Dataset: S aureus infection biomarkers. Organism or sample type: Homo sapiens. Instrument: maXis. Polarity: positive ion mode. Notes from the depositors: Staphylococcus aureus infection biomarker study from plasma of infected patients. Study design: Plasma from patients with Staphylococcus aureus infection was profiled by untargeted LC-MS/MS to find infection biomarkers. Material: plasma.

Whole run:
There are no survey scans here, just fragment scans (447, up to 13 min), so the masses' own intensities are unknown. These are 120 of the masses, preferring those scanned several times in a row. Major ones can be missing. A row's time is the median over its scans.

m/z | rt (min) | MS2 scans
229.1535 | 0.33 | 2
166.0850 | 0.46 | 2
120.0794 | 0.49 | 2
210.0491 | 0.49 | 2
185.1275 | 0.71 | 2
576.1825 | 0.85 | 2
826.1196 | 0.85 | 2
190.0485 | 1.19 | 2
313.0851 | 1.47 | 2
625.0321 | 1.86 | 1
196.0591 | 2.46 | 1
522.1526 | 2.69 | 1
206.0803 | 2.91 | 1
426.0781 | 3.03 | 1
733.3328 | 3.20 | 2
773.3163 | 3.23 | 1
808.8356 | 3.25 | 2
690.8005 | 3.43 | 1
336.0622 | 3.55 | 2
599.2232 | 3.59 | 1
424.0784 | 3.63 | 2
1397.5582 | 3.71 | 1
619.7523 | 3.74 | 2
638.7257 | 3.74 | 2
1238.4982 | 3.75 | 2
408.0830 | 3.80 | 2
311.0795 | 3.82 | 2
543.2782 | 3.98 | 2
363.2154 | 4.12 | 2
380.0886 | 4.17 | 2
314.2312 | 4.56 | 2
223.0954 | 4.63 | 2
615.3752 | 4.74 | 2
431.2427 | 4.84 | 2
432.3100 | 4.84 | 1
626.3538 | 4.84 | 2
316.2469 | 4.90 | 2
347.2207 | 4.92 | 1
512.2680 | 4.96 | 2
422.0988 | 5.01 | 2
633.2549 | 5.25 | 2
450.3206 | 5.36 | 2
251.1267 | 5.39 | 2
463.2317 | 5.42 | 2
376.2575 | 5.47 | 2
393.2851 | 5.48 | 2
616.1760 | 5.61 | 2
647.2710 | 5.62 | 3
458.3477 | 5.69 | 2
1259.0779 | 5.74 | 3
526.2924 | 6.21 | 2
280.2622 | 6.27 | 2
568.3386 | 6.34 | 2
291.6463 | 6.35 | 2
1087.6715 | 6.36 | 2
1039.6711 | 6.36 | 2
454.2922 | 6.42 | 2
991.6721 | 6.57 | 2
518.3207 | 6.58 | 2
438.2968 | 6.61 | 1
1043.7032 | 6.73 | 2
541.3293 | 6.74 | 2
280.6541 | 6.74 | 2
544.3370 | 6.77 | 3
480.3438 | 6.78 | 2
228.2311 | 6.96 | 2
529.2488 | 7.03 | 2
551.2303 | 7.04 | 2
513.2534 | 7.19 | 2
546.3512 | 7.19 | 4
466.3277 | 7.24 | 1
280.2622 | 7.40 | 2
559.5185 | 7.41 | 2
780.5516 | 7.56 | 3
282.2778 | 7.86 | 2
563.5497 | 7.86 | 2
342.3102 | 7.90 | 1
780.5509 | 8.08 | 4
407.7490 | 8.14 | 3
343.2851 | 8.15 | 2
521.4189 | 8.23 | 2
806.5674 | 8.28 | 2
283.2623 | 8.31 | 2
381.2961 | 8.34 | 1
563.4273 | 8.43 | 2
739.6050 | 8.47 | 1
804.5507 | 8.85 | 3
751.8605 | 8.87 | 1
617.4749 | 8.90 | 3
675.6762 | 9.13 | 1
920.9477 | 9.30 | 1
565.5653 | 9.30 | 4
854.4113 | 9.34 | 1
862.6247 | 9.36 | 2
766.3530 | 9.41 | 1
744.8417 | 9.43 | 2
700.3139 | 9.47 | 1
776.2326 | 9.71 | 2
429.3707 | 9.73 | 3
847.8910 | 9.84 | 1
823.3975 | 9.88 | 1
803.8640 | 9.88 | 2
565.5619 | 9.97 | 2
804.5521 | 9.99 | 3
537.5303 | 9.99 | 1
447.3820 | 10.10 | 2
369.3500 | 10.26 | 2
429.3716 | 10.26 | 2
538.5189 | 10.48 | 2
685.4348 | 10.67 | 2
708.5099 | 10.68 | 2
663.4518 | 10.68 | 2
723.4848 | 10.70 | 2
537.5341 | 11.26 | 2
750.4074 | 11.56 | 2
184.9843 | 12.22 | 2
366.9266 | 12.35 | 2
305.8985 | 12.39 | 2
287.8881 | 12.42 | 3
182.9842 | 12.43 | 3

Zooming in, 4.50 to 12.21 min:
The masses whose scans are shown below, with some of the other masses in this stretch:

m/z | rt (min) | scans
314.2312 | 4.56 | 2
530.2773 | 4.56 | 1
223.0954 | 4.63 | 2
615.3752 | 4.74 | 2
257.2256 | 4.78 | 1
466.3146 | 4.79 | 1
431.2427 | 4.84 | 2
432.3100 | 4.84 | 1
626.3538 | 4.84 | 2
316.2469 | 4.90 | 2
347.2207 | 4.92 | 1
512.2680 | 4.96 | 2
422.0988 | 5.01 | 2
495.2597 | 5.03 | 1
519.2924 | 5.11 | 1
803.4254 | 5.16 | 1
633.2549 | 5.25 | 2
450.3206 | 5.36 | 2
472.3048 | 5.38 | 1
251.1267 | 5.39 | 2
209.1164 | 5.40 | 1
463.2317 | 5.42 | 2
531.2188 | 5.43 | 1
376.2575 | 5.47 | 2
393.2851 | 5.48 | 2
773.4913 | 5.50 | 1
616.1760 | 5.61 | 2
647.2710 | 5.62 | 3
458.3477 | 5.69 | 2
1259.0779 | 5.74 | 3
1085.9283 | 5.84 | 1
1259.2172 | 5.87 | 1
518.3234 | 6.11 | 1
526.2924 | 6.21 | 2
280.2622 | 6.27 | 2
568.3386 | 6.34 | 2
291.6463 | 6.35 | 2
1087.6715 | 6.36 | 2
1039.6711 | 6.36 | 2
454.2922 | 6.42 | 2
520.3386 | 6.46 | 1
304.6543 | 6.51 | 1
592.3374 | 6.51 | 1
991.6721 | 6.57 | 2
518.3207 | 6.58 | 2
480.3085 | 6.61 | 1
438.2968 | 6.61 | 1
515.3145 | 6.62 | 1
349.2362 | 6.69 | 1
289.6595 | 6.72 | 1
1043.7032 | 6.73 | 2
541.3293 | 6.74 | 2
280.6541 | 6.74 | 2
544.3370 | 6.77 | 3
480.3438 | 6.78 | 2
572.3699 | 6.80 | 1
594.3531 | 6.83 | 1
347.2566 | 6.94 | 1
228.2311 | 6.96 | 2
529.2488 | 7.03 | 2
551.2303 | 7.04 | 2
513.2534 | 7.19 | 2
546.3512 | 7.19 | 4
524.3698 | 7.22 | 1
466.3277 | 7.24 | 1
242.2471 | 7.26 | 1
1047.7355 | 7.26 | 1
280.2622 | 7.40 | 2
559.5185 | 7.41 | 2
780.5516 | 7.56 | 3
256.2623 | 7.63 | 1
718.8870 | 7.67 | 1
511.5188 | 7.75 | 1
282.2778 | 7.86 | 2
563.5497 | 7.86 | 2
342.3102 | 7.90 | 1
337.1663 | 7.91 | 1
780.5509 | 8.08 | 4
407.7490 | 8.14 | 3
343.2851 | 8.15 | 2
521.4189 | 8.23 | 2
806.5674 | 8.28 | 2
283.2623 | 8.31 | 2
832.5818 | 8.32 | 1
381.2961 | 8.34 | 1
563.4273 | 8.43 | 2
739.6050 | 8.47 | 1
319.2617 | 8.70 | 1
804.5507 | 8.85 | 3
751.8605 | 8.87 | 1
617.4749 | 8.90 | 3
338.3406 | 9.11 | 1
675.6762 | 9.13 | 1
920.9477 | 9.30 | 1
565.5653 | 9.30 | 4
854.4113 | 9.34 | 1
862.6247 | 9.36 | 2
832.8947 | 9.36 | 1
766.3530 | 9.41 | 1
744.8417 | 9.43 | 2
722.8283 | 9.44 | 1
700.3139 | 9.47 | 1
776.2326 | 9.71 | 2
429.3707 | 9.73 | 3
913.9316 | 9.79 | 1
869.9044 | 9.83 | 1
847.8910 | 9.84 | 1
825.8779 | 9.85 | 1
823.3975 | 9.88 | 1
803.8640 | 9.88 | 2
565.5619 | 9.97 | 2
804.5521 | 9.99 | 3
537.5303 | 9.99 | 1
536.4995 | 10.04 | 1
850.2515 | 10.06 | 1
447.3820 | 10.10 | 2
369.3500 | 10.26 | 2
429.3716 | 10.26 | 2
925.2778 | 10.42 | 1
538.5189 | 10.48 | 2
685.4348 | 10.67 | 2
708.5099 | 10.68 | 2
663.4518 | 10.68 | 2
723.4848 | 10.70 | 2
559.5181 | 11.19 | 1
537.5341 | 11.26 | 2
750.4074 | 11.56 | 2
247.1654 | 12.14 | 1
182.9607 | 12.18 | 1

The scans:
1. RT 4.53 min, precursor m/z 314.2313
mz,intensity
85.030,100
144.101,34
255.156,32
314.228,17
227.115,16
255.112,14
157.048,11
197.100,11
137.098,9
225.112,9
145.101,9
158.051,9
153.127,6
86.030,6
The ion is C17H32NO4+. Some main peaks are unassigned, so the spectrum may be mixed.

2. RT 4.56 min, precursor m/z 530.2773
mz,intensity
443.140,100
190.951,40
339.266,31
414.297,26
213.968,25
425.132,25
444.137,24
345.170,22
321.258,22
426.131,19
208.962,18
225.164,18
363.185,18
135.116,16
Tentative composition C26H44NO8S+. Likely class: Steroids and steroid derivatives.
Assigned peaks:
  135.116 C10H15+
  190.951 C4HNO6S+•
  208.962 C4H3NO7S+•
  225.164 C14H25S+
  321.258 C21H37S+
  339.266 C24H35O+
  345.170 C17H29O5S+
Ranked candidates for C26H43NO8S [M+H]+:
  CC(CCC(=O)NCC(=O)O)C1CCC2C3C(O)CC4CC(OS(=O)(=O)O)CCC4(C)C3CCC12C: 0.16
  glycochenodeoxycholic acid 7-sulfate, CC(CCC(=O)NCC(=O)O)C1CCC2C3C(OS(=O)(=O)O)CC4CC(O)CCC4(C)C3CCC12C: 0.16
  glycodeoxycholic acid 3-sulfate, CC(CCC(=O)NCC(=O)O)C1CCC2C3CCC4CC(OS(=O)(=O)O)CCC4(C)C3CC(O)C12C: 0.08
  not listed: 0.60

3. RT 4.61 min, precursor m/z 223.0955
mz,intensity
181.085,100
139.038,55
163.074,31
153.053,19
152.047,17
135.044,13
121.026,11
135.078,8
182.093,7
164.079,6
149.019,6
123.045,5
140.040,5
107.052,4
The ion is C12H15O4+. Likely class: Fatty Acyls.
Assigned peaks:
  139.038 C7H7O3+ (C5H8O lost)
  152.047 C8H8O3+•
  153.053 C8H9O3+ (C4H6O lost)
  163.074 C10H11O2+ (C2H4O2 lost)
  181.085 C10H13O3+ (C2H2O lost)

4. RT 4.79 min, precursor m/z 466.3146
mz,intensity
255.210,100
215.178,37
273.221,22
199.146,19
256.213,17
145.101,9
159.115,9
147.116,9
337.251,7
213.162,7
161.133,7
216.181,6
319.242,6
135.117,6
The ion is C26H44NO6+. Likely class: Steroids and steroid derivatives. This scan alone may not settle the call.
Assigned peaks:
  145.101 C11H13+
  147.116 C11H15+
  159.115 C12H15+
  199.146 C15H19+
  213.162 C16H21+
  215.178 C16H23+
  255.210 C19H27+
  273.221 C19H29O+
  319.242 C24H31+
  337.251 C24H33O+

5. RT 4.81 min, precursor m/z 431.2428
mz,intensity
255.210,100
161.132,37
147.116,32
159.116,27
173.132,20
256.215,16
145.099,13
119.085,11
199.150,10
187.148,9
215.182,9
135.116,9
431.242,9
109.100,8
Likely Androsterone glucuronide, CC12CCC3C(CCC4CC(OC5OC(C(=O)O)C(O)C(O)C5O)CCC43C)C1CCC2=O or a close isomer (C25H38O8, [M+H-2H2O]+). Likely class: Steroids and steroid derivatives.
Assigned peaks:
  109.100 C8H13+
  119.085 C9H11+
  135.116 C10H15+
  147.116 C11H15+
  159.116 C12H15+
  161.132 C12H17+
  173.132 C13H17+
  255.210 C19H27+
  431.242 C25H35O6+ (precursor)

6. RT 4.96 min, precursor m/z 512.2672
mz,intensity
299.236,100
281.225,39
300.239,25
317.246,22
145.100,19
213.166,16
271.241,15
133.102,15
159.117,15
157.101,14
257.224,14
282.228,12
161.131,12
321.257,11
Low-mass fragments fit 161.131 C12H17+, 159.117 C12H15+, 157.101 C12H13+, 145.100 C11H13+. No confident formula. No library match.

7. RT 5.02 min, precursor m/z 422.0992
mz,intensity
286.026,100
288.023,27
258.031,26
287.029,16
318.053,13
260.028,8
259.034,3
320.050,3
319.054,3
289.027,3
Likely O-Des[2-aminoethyl]-O-carboxymethyl dehydroamlodipine, CCOC(=O)c1c(COCC(=O)O)nc(C)c(C(=O)OC)c1-c1ccccc1Cl (C20H20ClNO7, [M+H]+). Likely class: Benzene and substituted derivatives.
Assigned peaks:
  258.031 C14H9ClNO2+
  286.026 C15H9ClNO3+
  288.023 C11H11ClNO6+
  318.053 C16H13ClNO4+
Ranked candidates for C20H20ClNO7 [M+H]+:
  O-Des[2-aminoethyl]-O-carboxymethyl dehydroamlodipine, CCOC(=O)c1c(COCC(=O)O)nc(C)c(C(=O)OC)c1-c1ccccc1Cl: 0.88
  not listed: 0.12

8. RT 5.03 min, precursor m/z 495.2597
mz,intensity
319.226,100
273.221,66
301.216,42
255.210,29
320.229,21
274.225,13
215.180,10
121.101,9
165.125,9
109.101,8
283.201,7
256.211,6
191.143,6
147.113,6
Tentative composition C26H39O9+.
Assigned peaks:
  109.101 C8H13+
  121.101 C9H13+
  191.143 C13H19O+
  255.210 C19H27+
  273.221 C19H29O+
  319.226 C20H31O3+
Ranked candidates for C26H38O9 [M+H]+:
  CC12CCC3C(CCC4C(C)(C(=O)OC5OC(C(=O)O)C(O)C(O)C5O)CCCC34C)(CC1=O)C2 (in silico): 0.11
  not listed: 0.89

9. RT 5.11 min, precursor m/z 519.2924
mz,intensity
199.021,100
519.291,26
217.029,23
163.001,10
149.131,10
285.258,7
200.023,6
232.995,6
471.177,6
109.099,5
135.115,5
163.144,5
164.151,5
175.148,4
Likely Pregnanediol glucuronide, CC(O)C1CCC2C3CCC4CC(OC5OC(C(=O)O)C(O)C(O)C5O)CCC4(C)C3CCC12C or a close isomer (C27H44O8, [M+Na]+). Likely class: Steroids and steroid derivatives.
Assigned peaks:
  149.131 C11H17+
  175.148 C13H19+
  199.021 C8H7O6+
  519.291 C27H44NaO8+ (precursor)

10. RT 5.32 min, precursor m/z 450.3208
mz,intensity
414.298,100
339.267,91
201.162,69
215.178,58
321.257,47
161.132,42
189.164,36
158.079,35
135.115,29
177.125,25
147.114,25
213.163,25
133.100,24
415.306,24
Likely Glycoursodeoxycholic acid, CC(CCC(=O)NCC(=O)O)C1CCC2C3C(O)CC4CC(O)CCC4(C)C3CCC12C (C26H43NO5, [M+H]+). Likely class: Steroids and steroid derivatives.
Assigned peaks:
  133.100 C10H13+
  161.132 C12H17+
  201.162 C15H21+
  213.163 C16H21+
  215.178 C16H23+
  321.257 C24H33+
  339.267 C24H35O+
  414.298 C26H40NO3+ (2 H2O lost)
  415.306 C26H41NO3+•
Ranked candidates for C26H43NO5 [M+H]+:
  Glycoursodeoxycholic acid, CC(CCC(=O)NCC(=O)O)C1CCC2C3C(O)CC4CC(O)CCC4(C)C3CCC12C: 0.82
  glycodeoxycholic acid, CC(CCC(=O)NCC(=O)O)C1CCC2C3CCC4CC(O)CCC4(C)C3CC(O)C12C: 0.03
  not listed: 0.15

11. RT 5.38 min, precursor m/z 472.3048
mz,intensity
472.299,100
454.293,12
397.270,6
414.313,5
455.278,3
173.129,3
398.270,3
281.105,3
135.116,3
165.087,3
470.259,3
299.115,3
Comes out with scan 10, and the two masses fit one molecule, C26H43NO5, as [M+H]+ there and [M+Na]+ here. The ion is then C26H43NNaO5+.

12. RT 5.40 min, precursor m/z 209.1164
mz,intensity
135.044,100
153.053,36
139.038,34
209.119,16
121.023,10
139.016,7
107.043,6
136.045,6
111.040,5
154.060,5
Likely formula C12H16O3 ([M+H]+, ion C12H17O3+).
Assigned peaks:
  135.044 C8H7O2+ (C4H10O lost)
  139.038 C7H7O3+ (C5H10 lost)
  153.053 C8H9O3+ (C4H8 lost)

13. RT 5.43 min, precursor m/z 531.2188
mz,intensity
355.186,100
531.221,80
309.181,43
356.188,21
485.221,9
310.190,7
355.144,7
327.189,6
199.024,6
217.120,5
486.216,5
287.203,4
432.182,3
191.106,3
Mass differences fit C6H8O6 to 355.186. Ranked ion formulas (unconfirmed): C23H35N2O12+ 0.08. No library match.

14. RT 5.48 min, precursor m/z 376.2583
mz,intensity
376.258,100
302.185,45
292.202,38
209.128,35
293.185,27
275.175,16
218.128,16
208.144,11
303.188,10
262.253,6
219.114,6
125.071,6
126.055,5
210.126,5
Likely CC(C)(C)C(=O)Nc1cc(NC(=O)C(C)(C)C)cc(NC(=O)C(C)(C)C)c1 (C21H33N3O3, [M+H]+). Likely class: Benzene and substituted derivatives.
Assigned peaks:
  125.071 C6H9N2O+
  126.055 C6H8NO2+
  209.128 C11H17N2O2+
  218.128 C12H16N3O+
  262.253 C18H32N+
  275.175 C16H23N2O2+ from *c1cc(NC(=O)C(C)(C)C)cc(NC(=O)C(C)(C)C)c1
  293.185 C16H25N2O3+ (C5H9N lost)
  302.185 C17H24N3O2+ (C4H10O lost)
  376.258 C21H34N3O3+ (precursor)
Ranked candidates for C21H33N3O3 [M+H]+:
  CC(C)(C)C(=O)Nc1cc(NC(=O)C(C)(C)C)cc(NC(=O)C(C)(C)C)c1: 0.70
  not listed: 0.30

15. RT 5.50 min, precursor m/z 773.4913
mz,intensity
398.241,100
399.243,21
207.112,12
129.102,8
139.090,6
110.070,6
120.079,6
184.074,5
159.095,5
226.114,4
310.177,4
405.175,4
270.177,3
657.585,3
Comes out with scan 14, and together they fit one molecule, C21H33N3O3, as [M+H]+ there and [2M+Na]+ here. Tentatively CC(C)(C)C(=O)Nc1cc(NC(=O)C(C)(C)C)cc(NC(=O)C(C)(C)C)c1 (C21H33N3O3, [2M+Na]+). Likely class: Benzene and substituted derivatives. Another ion of the same compound would help confirm this.
Assigned peaks:
  110.070 C5H8N3+
  129.102 C6H13N2O+

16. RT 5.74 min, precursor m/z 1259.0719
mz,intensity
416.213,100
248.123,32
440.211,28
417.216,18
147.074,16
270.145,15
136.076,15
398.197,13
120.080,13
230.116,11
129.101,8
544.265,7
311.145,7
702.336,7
Low-mass fragments fit 120.080 C8H10N+. No confident formula. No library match.

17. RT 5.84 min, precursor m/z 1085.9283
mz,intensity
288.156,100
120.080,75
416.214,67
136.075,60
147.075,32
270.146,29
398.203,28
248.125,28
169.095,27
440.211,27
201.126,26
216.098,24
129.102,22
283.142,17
Low-mass fragments fit 147.075 C5H11N2O3+, 136.075 C8H10NO+, 129.102 C6H13N2O+, 120.080 C8H10N+. No confident formula. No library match.

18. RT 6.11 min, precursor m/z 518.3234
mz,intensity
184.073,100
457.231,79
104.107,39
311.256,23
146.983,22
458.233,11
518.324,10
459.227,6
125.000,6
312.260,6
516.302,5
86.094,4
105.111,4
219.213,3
Likely formula C26H48NO7P ([M+H]+, ion C26H49NO7P+). Likely class: Glycerophospholipids.
Assigned peaks:
  104.107 C5H14NO+
  125.000 C2H6O4P+
  146.983 C4H4O4P+
  184.073 C5H15NO4P+
  311.256 C19H35O3+
  518.324 C26H49NO7P+ (precursor)

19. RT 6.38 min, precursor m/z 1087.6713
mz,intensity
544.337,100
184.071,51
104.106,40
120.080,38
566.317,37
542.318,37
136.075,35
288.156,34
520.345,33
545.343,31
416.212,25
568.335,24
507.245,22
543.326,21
The ion is C56H101N2O14P2+. This scan alone may not settle the call.

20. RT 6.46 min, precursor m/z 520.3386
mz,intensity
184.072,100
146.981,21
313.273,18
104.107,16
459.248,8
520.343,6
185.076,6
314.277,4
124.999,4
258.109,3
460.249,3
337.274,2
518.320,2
A weak lead: LPC 18:2, C26H50NO7P, [M+H]+.
Assigned peaks:
  104.107 C5H14NO+
  124.999 C2H6O4P+
  184.072 C5H15NO4P+
  313.273 C19H37O3+

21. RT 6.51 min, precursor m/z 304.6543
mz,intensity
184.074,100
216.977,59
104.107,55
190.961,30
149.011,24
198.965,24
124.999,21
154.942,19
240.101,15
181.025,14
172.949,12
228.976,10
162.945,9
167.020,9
Low-mass fragments fit 104.107 C5H14NO+. No confident formula. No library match.

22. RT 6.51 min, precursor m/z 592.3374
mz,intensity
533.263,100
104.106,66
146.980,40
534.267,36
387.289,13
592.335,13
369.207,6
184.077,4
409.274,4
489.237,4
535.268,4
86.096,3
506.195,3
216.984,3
A weak lead: LPC 22:5, C30H52NO7P, [M+Na]+.
Assigned peaks:
  104.106 C5H14NO+
  146.980 C2H5NaO4P+
  533.263 C27H43NaO7P+ (C3H9N lost)
  592.335 C30H52NNaO7P+ (precursor)

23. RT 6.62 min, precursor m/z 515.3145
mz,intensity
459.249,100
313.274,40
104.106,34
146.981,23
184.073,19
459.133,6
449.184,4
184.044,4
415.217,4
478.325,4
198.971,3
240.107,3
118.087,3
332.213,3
Mass differences fit C4H8 to 459.249. Low-mass fragments fit 104.106 C5H14NO+. No confident formula. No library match.

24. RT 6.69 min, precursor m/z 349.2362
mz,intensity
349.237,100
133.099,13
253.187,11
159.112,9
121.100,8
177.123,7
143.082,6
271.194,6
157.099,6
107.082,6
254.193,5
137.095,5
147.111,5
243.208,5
The ion is C21H33O4+.

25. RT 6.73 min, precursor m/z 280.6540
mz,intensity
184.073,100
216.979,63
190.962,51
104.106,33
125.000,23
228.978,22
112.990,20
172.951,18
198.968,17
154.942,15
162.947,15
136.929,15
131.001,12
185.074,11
No confident formula. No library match.

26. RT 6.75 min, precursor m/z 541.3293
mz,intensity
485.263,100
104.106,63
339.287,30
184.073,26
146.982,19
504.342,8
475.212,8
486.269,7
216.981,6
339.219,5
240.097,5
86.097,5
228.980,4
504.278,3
Mass differences fit C4H8 to 485.263. Low-mass fragments fit 104.106 C5H14NO+. No confident formula. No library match.

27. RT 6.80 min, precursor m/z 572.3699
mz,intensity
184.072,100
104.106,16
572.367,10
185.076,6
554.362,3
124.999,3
LPC 22:4, C30H54NO7P, [M+H]+; lysophosphatidylcholine by its class-specific fragments.
Assigned peaks:
  104.106 C5H14NO+
  184.072 C5H15NO4P+
  572.367 C30H55NO7P+ (precursor)

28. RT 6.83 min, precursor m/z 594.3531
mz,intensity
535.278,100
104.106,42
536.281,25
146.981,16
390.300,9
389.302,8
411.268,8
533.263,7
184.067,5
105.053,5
Comes out with scan 27, and the two masses fit one molecule, C30H54NO7P, as [M+H]+ there and [M+Na]+ here. A weak lead: LPC 22:4, C30H54NO7P, [M+Na]+.
Assigned peaks:
  104.106 C5H14NO+
  146.981 C2H5NaO4P+
  535.278 C27H45NaO7P+ (C3H9N lost)

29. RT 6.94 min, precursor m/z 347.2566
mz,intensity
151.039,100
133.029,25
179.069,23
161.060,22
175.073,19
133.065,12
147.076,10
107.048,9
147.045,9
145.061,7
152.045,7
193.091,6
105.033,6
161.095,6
Ranked ion formulas (unconfirmed): C22H35O3+ 0.68. If C22H35O3+: fragments: 179.069 C10H11O3+, 161.095 C11H13O+, 151.039 C8H7O3+, 107.048 C7H7O+, 105.033 C7H5O+. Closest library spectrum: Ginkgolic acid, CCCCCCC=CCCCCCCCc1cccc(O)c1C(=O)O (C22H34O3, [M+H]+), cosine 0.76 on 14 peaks; too weak to name it.

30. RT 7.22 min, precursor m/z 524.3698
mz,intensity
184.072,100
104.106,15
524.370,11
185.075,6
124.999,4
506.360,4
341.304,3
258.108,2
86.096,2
[M+H]+ of LPC 18:0, C26H54NO7P (rule-based lipid annotation).
Assigned peaks:
  104.106 C5H14NO+
  124.999 C2H6O4P+
  184.072 C5H15NO4P+
  524.370 C26H55NO7P+ (precursor)

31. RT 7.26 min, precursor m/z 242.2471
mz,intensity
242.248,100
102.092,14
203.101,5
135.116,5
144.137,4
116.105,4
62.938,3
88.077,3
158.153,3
The ion is C15H32NO+.

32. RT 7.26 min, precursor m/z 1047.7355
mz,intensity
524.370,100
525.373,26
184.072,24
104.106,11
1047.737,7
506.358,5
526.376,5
Appears at about the same time as scan 30, and the two masses fit one molecule, C26H54NO7P, as [M+H]+ there and [2M+H]+ here. That would make the ion C52H109N2O14P2+.

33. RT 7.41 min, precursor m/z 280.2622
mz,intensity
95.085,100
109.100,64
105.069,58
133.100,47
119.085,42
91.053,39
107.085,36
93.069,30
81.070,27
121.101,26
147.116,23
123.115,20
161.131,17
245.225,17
Probably FA 18:2 amide, C18H33NO, as [M+H]+.
Assigned peaks:
  81.070 C6H9+
  91.053 C7H7+
  93.069 C7H9+
  95.085 C7H11+
  105.069 C8H9+
  107.085 C8H11+
  109.100 C8H13+
  119.085 C9H11+
  121.101 C9H13+
  123.115 C9H15+
  133.100 C10H13+
  147.116 C11H15+
  245.225 C18H29+ (H2O + NH3 lost)

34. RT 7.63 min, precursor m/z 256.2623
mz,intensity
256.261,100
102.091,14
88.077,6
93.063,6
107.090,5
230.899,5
Likely formula C16H33NO ([M+H]+, ion C16H34NO+).

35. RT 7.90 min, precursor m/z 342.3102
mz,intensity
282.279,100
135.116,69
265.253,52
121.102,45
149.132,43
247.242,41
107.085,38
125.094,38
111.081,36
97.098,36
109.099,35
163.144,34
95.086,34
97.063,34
Low-mass fragments fit 149.132 C11H17+, 135.116 C10H15+, 111.081 C7H11O+, 107.085 C8H11+, 95.086 C7H11+. No confident formula. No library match.

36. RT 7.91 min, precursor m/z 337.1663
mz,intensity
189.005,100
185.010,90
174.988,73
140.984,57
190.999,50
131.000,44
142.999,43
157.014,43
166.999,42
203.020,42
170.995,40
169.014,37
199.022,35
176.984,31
Likely metal adduct ion.

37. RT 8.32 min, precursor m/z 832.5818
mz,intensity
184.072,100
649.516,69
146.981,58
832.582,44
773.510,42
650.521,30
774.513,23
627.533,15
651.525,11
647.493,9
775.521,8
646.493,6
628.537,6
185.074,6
Tentative composition C46H84NNaO8P+. Likely class: Glycerophospholipids.
Assigned peaks:
  146.981 C2H5NaO4P+
  774.513 C43H76NaO8P+•
  775.521 C43H77NaO8P+ (C3H7N lost)
  832.582 C46H84NNaO8P+ (precursor)

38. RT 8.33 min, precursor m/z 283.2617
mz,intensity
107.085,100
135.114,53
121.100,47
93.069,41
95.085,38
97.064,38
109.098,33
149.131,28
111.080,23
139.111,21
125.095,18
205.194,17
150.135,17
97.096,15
Likely formula C18H34O2 ([M+H]+, ion C18H35O2+). Likely class: Fatty Acyls.
Assigned peaks:
  93.069 C7H9+
  95.085 C7H11+
  97.064 C6H9O+
  107.085 C8H11+
  111.080 C7H11O+
  121.100 C9H13+
  125.095 C8H13O+
  139.111 C9H15O+
  149.131 C11H17+
  205.194 C15H25+

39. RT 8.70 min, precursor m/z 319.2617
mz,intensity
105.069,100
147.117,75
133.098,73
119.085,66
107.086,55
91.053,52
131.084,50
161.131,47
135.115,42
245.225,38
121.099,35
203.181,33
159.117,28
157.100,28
A weak lead: FA 20:4 methyl ester, C21H34O2, [M+H]+.
Assigned peaks:
  91.053 C7H7+
  105.069 C8H9+
  107.086 C8H11+
  119.085 C9H11+
  131.084 C10H11+
  135.115 C10H15+
  157.100 C12H13+
  159.117 C12H15+
  161.131 C12H17+
  245.225 C18H29+ (C3H6O2 lost)

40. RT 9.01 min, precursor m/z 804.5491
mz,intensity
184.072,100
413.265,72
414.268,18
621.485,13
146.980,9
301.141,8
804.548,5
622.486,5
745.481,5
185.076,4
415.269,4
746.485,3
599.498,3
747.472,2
Probably PC 38:7, C46H78NO8P, as [M+H]+. This scan alone may not settle the call.
Assigned peaks:
  184.072 C5H15NO4P+
  804.548 C46H79NO8P+ (precursor)

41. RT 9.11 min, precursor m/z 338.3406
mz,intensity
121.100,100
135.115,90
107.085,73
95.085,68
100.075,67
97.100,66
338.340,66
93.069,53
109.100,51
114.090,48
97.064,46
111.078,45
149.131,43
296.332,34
C22H43NO, [M+H]+: FA 22:1 amide or an isomer (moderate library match). (fatty acid amide).
Assigned peaks:
  95.085 C7H11+
  97.100 C7H13+
  100.075 C5H10NO+
  107.085 C8H11+
  109.100 C8H13+
  114.090 C6H12NO+
  121.100 C9H13+
  135.115 C10H15+
  149.131 C11H17+
  338.340 C22H44NO+ (precursor)

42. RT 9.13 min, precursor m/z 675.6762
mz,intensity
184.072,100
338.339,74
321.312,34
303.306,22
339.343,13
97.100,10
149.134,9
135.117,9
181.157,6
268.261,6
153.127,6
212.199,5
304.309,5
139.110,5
Elutes with scan 41, and together they fit one molecule, C22H43NO, as [M+H]+ there and [2M+H]+ here. Without that clue: The ion at 338.339 would be the monomer if this is a proton-bound dimer. Low-mass fragments fit 153.127 C10H17O+, 135.117 C10H15+, 97.100 C7H13+. No confident formula. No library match.

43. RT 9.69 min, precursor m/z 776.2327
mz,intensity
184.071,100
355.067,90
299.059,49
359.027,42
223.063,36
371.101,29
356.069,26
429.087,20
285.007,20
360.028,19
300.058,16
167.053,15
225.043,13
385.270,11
Likely siloxane background ion.

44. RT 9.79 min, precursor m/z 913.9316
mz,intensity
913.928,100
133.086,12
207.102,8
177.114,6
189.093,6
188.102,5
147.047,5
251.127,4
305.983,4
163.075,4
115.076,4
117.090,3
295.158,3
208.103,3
No confident formula. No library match.

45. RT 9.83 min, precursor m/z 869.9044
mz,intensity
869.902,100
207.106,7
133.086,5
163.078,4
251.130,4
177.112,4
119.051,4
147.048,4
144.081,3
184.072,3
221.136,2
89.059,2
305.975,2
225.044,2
Low-mass fragments fit 144.081 C10H10N+, 89.059 C4H9O2+. No confident formula. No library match.

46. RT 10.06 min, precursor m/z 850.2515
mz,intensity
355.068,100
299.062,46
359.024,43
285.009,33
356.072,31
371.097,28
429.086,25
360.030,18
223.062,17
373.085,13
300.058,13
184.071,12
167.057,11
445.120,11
Likely siloxane background ion.

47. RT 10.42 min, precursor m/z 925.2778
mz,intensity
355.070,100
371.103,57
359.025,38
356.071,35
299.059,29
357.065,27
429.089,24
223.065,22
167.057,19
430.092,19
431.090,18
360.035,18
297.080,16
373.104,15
Likely siloxane background ion.

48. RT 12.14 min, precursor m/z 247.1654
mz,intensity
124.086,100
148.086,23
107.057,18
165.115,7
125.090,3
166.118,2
Tentative composition C12H19N6+.
Assigned peaks:
  124.086 C6H10N3+
  148.086 C8H10N3+ (C4H9N3 lost)

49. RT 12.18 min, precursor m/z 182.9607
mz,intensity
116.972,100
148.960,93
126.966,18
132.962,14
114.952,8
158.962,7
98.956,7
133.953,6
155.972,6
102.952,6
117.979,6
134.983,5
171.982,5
Likely inorganic or metal-containing ion.

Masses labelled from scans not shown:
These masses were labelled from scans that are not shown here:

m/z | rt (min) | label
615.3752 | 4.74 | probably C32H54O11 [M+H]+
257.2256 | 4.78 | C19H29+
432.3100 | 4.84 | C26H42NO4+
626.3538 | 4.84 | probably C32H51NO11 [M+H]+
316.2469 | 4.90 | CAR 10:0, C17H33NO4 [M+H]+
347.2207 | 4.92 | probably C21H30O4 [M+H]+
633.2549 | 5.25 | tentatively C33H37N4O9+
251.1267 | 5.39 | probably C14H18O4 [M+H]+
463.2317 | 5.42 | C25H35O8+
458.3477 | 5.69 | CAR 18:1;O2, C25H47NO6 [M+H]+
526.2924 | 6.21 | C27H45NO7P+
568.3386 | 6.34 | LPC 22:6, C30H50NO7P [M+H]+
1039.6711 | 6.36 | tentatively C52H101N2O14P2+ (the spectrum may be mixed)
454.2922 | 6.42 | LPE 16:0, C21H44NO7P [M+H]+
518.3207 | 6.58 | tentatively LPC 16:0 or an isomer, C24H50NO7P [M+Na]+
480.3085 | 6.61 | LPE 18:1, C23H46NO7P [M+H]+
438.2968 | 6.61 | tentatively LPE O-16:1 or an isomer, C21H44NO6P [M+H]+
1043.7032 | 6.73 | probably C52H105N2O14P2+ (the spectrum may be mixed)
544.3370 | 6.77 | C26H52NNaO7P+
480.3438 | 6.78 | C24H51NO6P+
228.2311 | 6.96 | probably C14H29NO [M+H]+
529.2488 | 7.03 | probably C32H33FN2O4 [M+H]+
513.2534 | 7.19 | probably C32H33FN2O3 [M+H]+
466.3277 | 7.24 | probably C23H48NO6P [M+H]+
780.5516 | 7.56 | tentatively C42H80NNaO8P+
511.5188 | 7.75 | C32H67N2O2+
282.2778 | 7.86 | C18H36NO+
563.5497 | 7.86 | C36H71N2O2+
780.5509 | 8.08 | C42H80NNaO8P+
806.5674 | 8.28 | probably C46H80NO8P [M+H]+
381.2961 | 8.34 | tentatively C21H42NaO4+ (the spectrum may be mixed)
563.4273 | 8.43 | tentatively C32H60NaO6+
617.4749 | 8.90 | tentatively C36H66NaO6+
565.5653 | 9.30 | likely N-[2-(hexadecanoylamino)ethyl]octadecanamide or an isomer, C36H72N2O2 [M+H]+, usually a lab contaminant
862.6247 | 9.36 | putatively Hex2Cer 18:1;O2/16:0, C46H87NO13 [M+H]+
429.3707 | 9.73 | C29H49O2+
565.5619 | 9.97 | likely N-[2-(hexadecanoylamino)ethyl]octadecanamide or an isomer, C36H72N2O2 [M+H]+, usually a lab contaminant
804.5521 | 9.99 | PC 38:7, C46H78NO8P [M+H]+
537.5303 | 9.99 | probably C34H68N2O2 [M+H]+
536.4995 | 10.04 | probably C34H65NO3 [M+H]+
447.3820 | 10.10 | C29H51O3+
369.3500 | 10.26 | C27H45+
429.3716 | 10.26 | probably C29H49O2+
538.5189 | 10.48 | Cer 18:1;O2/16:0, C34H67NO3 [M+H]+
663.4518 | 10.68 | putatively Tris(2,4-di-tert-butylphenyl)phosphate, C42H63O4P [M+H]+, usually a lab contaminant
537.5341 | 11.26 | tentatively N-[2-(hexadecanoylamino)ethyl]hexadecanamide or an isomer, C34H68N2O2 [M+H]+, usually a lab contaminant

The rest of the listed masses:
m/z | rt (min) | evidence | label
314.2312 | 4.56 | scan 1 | probably C17H32NO4+ (the spectrum may be mixed)
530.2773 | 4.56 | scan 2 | tentatively C26H44NO8S+
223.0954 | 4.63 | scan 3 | C12H15O4+
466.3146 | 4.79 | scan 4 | probably C26H44NO6+
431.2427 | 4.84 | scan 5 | likely Androsterone glucuronide or an isomer, C25H38O8 [M+H-2H2O]+
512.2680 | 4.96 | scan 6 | unknown
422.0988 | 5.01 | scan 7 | likely O-Des[2-aminoethyl]-O-carboxymethyl dehydroamlodipine, C20H20ClNO7 [M+H]+
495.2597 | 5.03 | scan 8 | tentatively C26H39O9+
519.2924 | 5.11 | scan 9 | likely Pregnanediol glucuronide or an isomer, C27H44O8 [M+Na]+
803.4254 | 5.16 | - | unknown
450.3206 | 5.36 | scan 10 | likely Glycoursodeoxycholic acid, C26H43NO5 [M+H]+
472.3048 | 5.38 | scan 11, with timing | probably [M+Na]+ of the molecule that gives 450.3206 (likely Glycoursodeoxycholic acid)
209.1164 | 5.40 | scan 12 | probably C12H16O3 [M+H]+
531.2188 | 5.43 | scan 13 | unknown
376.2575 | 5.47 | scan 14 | likely CC(C)(C)C(=O)Nc1cc(NC(=O)C(C)(C)C)cc(NC(=O)C(C)(C)C)c1, C21H33N3O3 [M+H]+, usually a lab contaminant
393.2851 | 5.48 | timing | probably [M+NH4]+ of the molecule that gives 376.2575 (C21H33N3O3), usually a lab contaminant
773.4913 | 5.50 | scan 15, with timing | probably [2M+Na]+ of the molecule that gives 376.2575 (C21H33N3O3), usually a lab contaminant
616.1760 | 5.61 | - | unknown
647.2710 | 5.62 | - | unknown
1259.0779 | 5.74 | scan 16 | unknown
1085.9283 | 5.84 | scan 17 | unknown
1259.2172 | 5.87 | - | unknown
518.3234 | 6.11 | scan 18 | probably C26H48NO7P [M+H]+
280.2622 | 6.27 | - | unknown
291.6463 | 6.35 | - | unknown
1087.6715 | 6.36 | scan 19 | probably C56H101N2O14P2+
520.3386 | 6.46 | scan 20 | tentatively LPC 18:2, C26H50NO7P [M+H]+
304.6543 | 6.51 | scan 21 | unknown
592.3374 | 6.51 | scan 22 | tentatively LPC 22:5, C30H52NO7P [M+Na]+
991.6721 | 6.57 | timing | probably [2M+H]+ of the molecule that gives 518.3207 (tentatively LPC 16:0 or an isomer)
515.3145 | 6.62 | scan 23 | unknown
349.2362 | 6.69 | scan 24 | probably C21H33O4+
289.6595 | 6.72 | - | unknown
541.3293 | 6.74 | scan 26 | unknown
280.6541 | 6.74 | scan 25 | unknown
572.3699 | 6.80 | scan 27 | LPC 22:4, C30H54NO7P [M+H]+
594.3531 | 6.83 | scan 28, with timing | probably [M+Na]+ of the molecule that gives 572.3699 (LPC 22:4)
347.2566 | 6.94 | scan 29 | unknown
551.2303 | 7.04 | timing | probably [M+Na]+ of the molecule that gives 529.2488 (C32H33FN2O4)
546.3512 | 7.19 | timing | probably [M+Na]+ of the molecule that gives 524.3698 (LPC 18:0)
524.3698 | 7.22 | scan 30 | LPC 18:0, C26H54NO7P [M+H]+
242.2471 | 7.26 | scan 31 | probably C15H32NO+
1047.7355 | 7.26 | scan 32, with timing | probably [2M+H]+ of the molecule that gives 524.3698 (LPC 18:0)
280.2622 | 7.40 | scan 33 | likely FA 18:2 amide, C18H33NO [M+H]+
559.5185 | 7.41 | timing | probably [2M+H]+ of the molecule that gives 280.2622 (likely FA 18:2 amide)
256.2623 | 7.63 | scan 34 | probably C16H33NO [M+H]+
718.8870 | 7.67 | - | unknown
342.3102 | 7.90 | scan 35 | unknown
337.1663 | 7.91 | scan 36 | probably a metal adduct ion
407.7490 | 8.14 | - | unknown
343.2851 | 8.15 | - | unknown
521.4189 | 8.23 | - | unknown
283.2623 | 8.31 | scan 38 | probably C18H34O2 [M+H]+
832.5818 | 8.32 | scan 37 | tentatively C46H84NNaO8P+
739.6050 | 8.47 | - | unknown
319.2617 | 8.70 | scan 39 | tentatively FA 20:4 methyl ester, C21H34O2 [M+H]+
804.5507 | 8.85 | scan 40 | likely PC 38:7, C46H78NO8P [M+H]+
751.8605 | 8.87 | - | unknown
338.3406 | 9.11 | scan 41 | tentatively FA 22:1 amide or an isomer, C22H43NO [M+H]+, usually a lab contaminant
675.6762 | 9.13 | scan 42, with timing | probably [2M+H]+ of the molecule that gives 338.3406 (tentatively FA 22:1 amide or an isomer), usually a lab contaminant
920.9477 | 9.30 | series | likely a PEG-type polymer or detergent, one of a series with steps of C2H4O
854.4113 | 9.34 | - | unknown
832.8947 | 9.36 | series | likely a PEG-type polymer or detergent, one of a series with steps of C2H4O
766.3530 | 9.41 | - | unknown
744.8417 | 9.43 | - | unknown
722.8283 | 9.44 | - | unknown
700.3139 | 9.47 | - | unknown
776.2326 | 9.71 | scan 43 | probably a siloxane background ion
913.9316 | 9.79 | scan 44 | unknown
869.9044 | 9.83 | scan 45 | unknown
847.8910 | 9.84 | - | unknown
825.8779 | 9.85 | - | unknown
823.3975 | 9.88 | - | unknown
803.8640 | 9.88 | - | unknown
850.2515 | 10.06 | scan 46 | probably a siloxane background ion
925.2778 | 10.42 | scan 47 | probably a siloxane background ion
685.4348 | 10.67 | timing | probably [M+Na]+ of the molecule that gives 663.4518 (putatively Tris(2,4-di-tert-butylphenyl)phosphate), usually a lab contaminant
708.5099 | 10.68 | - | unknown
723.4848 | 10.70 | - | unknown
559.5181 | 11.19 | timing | probably [M+Na]+ of the molecule that gives 537.5341 (tentatively N-[2-(hexadecanoylamino)ethyl]hexadecanamide or an isomer), usually a lab contaminant
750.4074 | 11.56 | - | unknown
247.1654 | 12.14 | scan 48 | tentatively C12H19N6+
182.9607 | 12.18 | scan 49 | probably an inorganic or metal-containing ion

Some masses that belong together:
- At 5.36 min, 2 masses probably come from one molecule, likely Glycoursodeoxycholic acid (C26H43NO5): 450.3206 [M+H]+ and 472.3048 [M+Na]+.
- At 5.47 min, 3 masses probably come from one molecule, likely CC(C)(C)C(=O)Nc1cc(NC(=O)C(C)(C)C)cc(NC(=O)C(C)(C)C)c1 (C21H33N3O3), usually a lab contaminant: 376.2575 [M+H]+, 393.2851 [M+NH4]+ and 773.4913 [2M+Na]+.
- At 6.58 min, 2 masses probably come from one molecule, tentatively LPC 16:0 or an isomer (C24H50NO7P): 518.3207 [M+Na]+ and 991.6721 [2M+H]+.
- At 6.80 min, 2 masses probably come from one molecule, LPC 22:4 (C30H54NO7P): 572.3699 [M+H]+ and 594.3531 [M+Na]+.
- At 7.03 min, 2 masses probably come from one molecule, C32H33FN2O4: 529.2488 [M+H]+ and 551.2303 [M+Na]+.
- At 7.22 min, 3 masses probably come from one molecule, LPC 18:0 (C26H54NO7P): 524.3698 [M+H]+, 546.3512 [M+Na]+ and 1047.7355 [2M+H]+.
- At 7.40 min, 2 masses probably come from one molecule, likely FA 18:2 amide (C18H33NO): 280.2622 [M+H]+ and 559.5185 [2M+H]+.
- At 9.11 min, 2 masses probably come from one molecule, tentatively FA 22:1 amide or an isomer (C22H43NO), usually a lab contaminant: 338.3406 [M+H]+ and 675.6762 [2M+H]+.
- At 10.68 min, 2 masses probably come from one molecule, putatively Tris(2,4-di-tert-butylphenyl)phosphate (C42H63O4P), usually a lab contaminant: 663.4518 [M+H]+ and 685.4348 [M+Na]+.
- At 11.26 min, 2 masses probably come from one molecule, tentatively N-[2-(hexadecanoylamino)ethyl]hexadecanamide or an isomer (C34H68N2O2), usually a lab contaminant: 537.5341 [M+H]+ and 559.5181 [M+Na]+.